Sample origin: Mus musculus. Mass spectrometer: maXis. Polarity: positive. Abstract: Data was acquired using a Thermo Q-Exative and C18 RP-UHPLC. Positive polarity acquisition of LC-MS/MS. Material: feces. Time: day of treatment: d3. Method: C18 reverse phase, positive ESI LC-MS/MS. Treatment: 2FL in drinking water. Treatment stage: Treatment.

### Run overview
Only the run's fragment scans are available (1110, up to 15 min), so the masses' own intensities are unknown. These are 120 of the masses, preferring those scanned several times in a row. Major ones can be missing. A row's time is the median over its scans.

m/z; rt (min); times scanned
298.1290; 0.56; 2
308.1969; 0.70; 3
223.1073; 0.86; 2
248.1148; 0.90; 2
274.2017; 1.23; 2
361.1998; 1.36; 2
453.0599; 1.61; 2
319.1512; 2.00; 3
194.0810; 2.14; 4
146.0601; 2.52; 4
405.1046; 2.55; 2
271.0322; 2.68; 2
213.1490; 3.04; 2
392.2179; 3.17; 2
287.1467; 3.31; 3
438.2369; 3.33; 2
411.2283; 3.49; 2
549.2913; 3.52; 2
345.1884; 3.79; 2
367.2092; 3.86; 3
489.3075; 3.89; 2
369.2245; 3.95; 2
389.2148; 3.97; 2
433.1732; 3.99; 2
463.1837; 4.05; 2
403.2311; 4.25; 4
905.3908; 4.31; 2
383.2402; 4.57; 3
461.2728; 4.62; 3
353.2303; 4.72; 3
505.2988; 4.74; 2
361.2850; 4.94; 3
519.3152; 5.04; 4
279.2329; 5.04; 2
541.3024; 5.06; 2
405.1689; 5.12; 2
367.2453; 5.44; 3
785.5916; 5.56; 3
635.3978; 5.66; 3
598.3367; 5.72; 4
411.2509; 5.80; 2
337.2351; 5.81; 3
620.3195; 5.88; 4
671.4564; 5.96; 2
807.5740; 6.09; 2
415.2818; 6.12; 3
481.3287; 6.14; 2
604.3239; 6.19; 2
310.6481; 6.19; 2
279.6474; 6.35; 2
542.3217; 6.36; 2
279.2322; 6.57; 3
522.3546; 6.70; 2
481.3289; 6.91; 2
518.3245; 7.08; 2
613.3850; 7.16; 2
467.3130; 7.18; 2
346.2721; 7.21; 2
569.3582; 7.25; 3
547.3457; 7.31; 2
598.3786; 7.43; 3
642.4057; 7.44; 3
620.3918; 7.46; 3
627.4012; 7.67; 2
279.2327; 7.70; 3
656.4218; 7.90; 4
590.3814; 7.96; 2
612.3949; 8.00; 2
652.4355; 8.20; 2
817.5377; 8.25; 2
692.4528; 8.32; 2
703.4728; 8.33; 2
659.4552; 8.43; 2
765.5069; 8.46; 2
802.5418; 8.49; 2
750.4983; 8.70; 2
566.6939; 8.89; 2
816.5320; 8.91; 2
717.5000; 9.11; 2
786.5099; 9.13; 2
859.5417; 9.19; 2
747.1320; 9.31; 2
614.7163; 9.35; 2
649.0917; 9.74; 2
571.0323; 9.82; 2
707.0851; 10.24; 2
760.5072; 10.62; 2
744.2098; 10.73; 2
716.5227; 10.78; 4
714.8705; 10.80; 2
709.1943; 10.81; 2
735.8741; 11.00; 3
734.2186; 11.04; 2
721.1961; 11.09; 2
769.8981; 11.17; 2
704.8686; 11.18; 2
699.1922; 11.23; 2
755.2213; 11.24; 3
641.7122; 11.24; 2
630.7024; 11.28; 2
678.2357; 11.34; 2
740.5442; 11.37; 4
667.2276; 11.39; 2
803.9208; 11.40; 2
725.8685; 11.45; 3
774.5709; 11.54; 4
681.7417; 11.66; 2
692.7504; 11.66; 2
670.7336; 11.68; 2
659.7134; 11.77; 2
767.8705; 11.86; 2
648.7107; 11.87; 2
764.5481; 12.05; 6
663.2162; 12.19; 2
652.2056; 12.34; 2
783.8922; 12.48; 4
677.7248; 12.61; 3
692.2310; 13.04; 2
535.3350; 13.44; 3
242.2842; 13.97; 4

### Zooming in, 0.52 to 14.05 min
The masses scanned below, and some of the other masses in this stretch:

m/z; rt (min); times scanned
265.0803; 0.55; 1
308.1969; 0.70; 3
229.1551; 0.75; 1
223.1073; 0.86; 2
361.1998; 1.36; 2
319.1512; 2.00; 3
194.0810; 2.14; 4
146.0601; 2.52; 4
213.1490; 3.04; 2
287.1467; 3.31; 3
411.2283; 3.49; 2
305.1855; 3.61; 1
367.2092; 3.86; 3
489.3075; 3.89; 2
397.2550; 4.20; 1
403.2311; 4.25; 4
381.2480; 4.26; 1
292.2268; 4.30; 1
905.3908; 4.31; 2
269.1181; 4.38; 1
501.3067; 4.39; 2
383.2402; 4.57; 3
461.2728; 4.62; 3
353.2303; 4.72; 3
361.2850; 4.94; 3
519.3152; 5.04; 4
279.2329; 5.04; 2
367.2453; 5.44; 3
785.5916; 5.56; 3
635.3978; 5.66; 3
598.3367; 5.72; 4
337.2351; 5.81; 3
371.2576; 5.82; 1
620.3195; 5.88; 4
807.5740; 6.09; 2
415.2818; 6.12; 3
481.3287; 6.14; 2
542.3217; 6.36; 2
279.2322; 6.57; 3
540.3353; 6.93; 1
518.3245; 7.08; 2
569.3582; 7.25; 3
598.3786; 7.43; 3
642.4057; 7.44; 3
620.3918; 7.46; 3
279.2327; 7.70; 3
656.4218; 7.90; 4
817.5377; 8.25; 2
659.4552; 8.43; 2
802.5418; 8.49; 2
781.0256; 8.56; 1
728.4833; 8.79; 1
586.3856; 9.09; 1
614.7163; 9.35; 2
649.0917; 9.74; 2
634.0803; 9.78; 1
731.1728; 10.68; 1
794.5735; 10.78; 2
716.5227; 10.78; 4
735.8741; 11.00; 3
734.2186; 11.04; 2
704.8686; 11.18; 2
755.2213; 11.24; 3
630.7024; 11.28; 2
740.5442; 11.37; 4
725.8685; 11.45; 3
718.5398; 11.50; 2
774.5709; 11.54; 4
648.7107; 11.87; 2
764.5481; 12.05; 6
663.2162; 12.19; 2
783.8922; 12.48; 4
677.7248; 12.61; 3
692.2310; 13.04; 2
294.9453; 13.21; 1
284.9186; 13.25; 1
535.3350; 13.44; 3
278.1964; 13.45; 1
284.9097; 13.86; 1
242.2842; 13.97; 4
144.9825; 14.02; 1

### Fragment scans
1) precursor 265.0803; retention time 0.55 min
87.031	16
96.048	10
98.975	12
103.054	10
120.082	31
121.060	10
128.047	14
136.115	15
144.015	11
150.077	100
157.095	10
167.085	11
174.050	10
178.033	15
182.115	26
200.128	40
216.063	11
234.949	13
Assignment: No formula scored well. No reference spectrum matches.

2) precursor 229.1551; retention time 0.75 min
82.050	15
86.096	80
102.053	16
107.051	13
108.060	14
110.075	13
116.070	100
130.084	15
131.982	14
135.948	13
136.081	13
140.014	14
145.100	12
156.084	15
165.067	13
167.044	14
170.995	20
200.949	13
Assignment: C11H21N2O3+; most likely C11H20N2O3 as [M+H]+. No structure assigned. Some main peaks are unassigned, so the spectrum may be mixed.

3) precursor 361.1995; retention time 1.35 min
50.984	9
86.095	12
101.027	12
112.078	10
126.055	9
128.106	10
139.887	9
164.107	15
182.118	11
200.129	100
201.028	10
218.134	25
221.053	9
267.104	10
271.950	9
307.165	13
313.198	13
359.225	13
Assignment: Best ion formula, uncertain: C16H29N2O7+. This scan alone may not settle the call.
Peak formulas, by exact mass:
  307.165 C16H23N2O4+
  200.129 C10H18NO3+
  182.118 C10H16NO2+
  164.107 C10H14NO+
  128.106 C7H14NO+
  126.055 C6H8NO2+

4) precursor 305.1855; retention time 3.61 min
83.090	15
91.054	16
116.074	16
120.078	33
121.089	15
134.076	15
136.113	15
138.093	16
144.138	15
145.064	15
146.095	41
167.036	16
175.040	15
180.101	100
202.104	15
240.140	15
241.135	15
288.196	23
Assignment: Fragments with one fitting formula: 138.093 C8H12NO+, 136.113 C9H14N+, 91.054 C7H7+. Possible markers: 91.054 (benzyl or tropylium). Ranked ion formulas (unconfirmed): C17H25N2O3+ 0.47. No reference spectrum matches.

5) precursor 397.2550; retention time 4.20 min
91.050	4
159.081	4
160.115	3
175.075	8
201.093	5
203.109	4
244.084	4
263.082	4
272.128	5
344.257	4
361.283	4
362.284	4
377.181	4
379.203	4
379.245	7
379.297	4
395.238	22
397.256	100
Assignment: Mass differences fit H2O to 379.245. No formula scored well. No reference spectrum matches.

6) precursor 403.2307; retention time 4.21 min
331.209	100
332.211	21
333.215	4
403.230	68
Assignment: C18H36NaO8+; most likely C18H36O8 as [M+Na]+. No structure assigned.

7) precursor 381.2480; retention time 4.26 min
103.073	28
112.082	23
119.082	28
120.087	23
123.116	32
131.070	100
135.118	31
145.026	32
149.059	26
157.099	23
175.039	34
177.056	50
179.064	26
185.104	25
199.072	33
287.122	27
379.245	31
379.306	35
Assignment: Elutes with scan 6, and together they fit one molecule, C18H36O8, as [M+Na]+ there and [M+H]+ here. That would make the ion C18H37O8+.

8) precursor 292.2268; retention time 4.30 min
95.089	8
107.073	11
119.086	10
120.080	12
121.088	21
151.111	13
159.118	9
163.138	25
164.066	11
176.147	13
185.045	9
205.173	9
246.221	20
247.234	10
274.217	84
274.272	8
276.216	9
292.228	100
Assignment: C18H30NO2+; most likely C18H29NO2 as [M+H]+. No structure assigned.
Peak formulas, by exact mass:
  292.228 C18H30NO2+ precursor
  274.217 C18H28NO+
  246.221 C17H28N+
  159.118 C12H15+
  151.111 C10H15O+
  120.080 C8H10N+
  119.086 C9H11+

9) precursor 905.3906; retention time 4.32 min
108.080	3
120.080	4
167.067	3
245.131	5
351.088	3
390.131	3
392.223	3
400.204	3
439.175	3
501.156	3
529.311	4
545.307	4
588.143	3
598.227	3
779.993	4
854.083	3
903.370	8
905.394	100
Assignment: Best ion formula, uncertain: C49H54N8NaO8+. This scan alone may not settle the call.
Peak formulas, by exact mass:
  905.394 C49H54N8NaO8+ precursor
  120.080 C8H10N+

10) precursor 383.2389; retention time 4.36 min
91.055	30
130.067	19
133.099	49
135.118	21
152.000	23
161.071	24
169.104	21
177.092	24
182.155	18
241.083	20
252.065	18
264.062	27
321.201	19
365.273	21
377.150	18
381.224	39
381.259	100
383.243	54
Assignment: Fragments with one fitting formula: 91.055 C7H7+. Possible markers: 91.055 (benzyl or tropylium). No formula scored well. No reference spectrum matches.

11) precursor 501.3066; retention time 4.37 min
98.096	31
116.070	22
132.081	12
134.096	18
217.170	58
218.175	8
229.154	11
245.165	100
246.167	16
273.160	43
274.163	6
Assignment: Fragments with one fitting formula: 132.081 C9H10N+, 116.070 C5H10NO2+, 98.096 C6H12N+. No formula scored well. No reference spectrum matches.

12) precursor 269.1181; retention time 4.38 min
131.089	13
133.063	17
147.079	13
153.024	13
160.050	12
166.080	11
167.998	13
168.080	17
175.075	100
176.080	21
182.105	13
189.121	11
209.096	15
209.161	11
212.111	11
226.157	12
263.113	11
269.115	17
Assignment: Best ion formula, uncertain: C17H17O3+. Some main peaks are unassigned, so the spectrum may be mixed.

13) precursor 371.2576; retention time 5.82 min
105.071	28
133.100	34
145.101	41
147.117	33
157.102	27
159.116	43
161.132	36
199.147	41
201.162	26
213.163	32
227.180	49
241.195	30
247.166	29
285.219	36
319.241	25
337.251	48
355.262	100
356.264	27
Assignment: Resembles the [M+H-2H2O]+ spectrum of 6a,12a-Dihydroxylithocholic acid (CC(CCC(=O)O)C1CCC2C3CC(O)C4CC(O)CCC4(C)C3CC(O)C12C, m/z 373.2737); the precursor differs by -H2. That gives C24H35O3+. Treat the relationship as a lead only.
Peak formulas, by exact mass:
  241.195 C18H25+
  227.180 C17H23+
  213.163 C16H21+
  201.162 C15H21+
  199.147 C15H19+
  161.132 C12H17+
  159.116 C12H15+
  157.102 C12H13+
  147.117 C11H15+
  145.101 C11H13+
  105.071 C8H9+

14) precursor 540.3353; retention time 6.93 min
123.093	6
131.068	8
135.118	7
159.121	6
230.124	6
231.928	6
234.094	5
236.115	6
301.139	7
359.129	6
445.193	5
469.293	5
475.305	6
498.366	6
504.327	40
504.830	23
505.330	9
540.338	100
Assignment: Fragments with one fitting formula: 135.118 C10H15+, 123.093 C7H11N2+. No formula scored well. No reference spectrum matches.

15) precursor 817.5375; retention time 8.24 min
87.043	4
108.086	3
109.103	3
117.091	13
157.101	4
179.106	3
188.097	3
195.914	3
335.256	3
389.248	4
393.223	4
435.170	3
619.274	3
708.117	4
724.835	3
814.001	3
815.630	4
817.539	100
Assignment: Fragments with one fitting formula: 157.101 C12H13+, 87.043 C4H7O2+. No formula scored well. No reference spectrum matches.

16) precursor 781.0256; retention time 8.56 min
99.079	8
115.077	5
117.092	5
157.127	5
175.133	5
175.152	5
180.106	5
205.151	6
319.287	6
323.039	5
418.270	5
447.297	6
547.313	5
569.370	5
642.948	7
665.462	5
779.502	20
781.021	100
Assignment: Fragments with one fitting formula: 117.092 C6H13O2+, 115.077 C6H11O2+. No formula scored well. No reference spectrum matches.

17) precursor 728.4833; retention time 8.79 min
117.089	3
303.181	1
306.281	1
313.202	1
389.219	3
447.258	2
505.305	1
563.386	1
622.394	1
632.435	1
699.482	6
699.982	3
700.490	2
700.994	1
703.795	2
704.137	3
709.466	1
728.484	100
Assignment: Mass differences fit CO to 700.490. No formula scored well. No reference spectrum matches.

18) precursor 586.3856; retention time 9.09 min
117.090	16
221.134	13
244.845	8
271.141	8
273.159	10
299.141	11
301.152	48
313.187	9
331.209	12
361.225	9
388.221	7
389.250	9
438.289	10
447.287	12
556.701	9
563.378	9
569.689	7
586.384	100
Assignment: Ranked ion formulas (unconfirmed): C29H58NNaO7P+ 0.11. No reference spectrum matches.

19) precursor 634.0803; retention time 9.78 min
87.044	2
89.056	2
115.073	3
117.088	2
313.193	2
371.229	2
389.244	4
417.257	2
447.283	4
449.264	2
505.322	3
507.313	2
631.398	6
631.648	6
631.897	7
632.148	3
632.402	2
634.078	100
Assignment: Fragments with one fitting formula: 87.044 C4H7O2+. No formula scored well. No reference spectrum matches.

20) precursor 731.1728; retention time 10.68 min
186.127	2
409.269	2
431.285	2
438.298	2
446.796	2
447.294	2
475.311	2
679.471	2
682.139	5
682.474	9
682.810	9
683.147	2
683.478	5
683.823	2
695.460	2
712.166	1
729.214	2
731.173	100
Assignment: Best ion formula, uncertain: C32H36NaO18+. This scan alone may not settle the call.

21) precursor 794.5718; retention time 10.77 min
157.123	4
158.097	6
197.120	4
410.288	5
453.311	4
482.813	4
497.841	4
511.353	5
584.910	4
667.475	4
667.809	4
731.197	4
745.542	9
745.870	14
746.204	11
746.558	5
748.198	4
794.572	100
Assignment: Fragments with one fitting formula: 158.097 C11H12N+, 157.123 C9H17O2+. No formula scored well. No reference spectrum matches.

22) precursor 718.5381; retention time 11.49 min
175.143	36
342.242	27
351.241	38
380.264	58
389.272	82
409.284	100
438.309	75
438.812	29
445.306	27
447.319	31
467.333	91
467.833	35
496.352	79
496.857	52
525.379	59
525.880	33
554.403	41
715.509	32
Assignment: Best ion formula, uncertain: C39H77NO8P+.

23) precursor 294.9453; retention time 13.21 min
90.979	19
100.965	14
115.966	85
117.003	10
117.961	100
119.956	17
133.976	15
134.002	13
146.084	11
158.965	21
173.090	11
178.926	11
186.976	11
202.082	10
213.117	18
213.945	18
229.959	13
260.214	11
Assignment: No formula scored well. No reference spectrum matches.

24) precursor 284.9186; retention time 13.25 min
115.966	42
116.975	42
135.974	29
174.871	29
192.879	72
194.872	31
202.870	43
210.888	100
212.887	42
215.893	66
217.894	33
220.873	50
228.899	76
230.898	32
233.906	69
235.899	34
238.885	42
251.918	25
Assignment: Likely inorganic or metal-containing ion. This scan alone may not settle the call.

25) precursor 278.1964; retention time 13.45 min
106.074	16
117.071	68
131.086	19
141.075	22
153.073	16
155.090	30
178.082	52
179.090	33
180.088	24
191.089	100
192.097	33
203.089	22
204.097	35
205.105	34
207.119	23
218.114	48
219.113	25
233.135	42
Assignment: Fragments with one fitting formula: 131.086 C10H11+, 117.071 C9H9+. No formula scored well. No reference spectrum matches.

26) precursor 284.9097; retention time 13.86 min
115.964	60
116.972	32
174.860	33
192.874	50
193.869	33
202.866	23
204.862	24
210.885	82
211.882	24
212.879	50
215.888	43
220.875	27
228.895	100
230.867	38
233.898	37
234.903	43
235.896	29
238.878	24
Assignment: Likely inorganic or metal-containing ion.

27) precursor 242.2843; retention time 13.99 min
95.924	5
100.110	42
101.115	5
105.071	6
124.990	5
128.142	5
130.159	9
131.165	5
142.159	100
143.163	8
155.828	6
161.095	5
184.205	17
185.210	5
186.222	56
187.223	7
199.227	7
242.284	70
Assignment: The ion is C16H36N+. Class: Organonitrogen compounds. This scan alone may not settle the call.
Peak formulas, by exact mass:
  242.284 C16H36N+ precursor
  186.222 C12H28N+
  184.205 C12H26N+
  142.159 C9H20N+
  130.159 C8H20N+
  128.142 C8H18N+

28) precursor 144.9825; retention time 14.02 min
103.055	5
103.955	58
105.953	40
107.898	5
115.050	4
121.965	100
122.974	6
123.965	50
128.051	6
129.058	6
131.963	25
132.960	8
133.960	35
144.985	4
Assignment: Likely inorganic or metal-containing ion.

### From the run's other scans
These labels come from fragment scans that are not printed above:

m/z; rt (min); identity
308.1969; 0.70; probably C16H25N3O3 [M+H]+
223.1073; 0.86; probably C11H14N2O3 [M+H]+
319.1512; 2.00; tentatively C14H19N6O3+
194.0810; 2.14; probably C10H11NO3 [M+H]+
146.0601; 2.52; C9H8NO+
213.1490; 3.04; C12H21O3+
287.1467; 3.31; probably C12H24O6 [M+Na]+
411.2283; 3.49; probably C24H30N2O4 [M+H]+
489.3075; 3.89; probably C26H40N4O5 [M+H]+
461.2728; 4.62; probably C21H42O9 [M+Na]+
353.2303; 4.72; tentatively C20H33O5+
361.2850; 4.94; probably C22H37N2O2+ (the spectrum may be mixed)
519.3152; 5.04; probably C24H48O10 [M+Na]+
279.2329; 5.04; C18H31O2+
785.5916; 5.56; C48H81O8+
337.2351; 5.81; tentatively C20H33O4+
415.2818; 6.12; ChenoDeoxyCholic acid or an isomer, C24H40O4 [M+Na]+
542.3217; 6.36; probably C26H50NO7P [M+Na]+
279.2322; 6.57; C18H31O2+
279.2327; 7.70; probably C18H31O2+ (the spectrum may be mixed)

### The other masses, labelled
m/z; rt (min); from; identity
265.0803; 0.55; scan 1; no label
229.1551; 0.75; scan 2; probably C11H20N2O3 [M+H]+ (the spectrum may be mixed)
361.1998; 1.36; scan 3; tentatively C16H29N2O7+
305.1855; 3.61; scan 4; no label
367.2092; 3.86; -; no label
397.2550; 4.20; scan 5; no label
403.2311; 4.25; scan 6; probably C18H36O8 [M+Na]+, in a PEG-type series, so probably a contaminant
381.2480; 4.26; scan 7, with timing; probably [M+H]+ of the molecule that gives 403.2311 (C18H36O8), in a PEG-type series, so probably a contaminant
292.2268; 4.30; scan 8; probably C18H29NO2 [M+H]+
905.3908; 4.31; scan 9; tentatively C49H54N8NaO8+
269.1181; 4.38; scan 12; tentatively C17H17O3+ (the spectrum may be mixed)
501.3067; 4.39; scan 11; no label
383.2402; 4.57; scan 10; no label
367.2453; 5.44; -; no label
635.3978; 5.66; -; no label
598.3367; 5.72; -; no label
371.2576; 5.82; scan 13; C24H35O3+
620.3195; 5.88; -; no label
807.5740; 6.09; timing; probably [2M+Na]+ of the molecule that gives 415.2818 (ChenoDeoxyCholic acid or an isomer)
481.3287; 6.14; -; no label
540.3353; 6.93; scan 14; no label
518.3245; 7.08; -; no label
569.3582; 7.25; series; likely an ethoxylated polymer, in a series with steps of C2H4O
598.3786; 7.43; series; likely an ethoxylated polymer, in a series with steps of C2H4O
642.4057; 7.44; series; likely an ethoxylated polymer, in a series with steps of C2H4O
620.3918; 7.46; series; likely an ethoxylated polymer, in a series with steps of C2H4O
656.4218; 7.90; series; likely an ethoxylated polymer, in a series with steps of C2H4O
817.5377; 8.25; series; likely an ethoxylated polymer, in a series with steps of C2H4O
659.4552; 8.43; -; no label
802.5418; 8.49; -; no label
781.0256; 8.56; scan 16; no label
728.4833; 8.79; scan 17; no label
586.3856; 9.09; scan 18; no label
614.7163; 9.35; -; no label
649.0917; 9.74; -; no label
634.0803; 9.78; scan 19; no label
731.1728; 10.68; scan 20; tentatively C32H36NaO18+
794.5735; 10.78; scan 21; no label
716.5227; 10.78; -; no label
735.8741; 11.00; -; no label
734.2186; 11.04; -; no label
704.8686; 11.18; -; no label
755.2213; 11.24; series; likely an ethoxylated polymer, in a series with steps of C2H4O
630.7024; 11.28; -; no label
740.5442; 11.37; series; likely an ethoxylated polymer, in a series with steps of C2H4O
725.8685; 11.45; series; likely an ethoxylated polymer, in a series with steps of C2H4O
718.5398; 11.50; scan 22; tentatively C39H77NO8P+
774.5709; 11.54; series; likely an ethoxylated polymer, in a series with steps of C2H4O
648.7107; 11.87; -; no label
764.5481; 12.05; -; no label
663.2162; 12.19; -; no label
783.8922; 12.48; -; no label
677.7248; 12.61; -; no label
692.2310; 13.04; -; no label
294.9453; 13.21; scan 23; no label
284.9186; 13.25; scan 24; probably an inorganic or metal-containing ion
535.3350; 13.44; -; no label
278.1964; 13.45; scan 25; no label
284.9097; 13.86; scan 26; probably an inorganic or metal-containing ion
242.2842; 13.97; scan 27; probably C16H36N+
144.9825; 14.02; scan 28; probably an inorganic or metal-containing ion

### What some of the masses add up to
- At 4.25 min, 2 masses probably come from one molecule, C18H36O8, in a PEG-type series, so probably a contaminant: 403.2311 [M+Na]+ and 381.2480 [M+H]+.
- At 6.12 min, 2 masses probably come from one molecule, ChenoDeoxyCholic acid or an isomer (C24H40O4): 415.2818 [M+Na]+ and 807.5740 [2M+Na]+.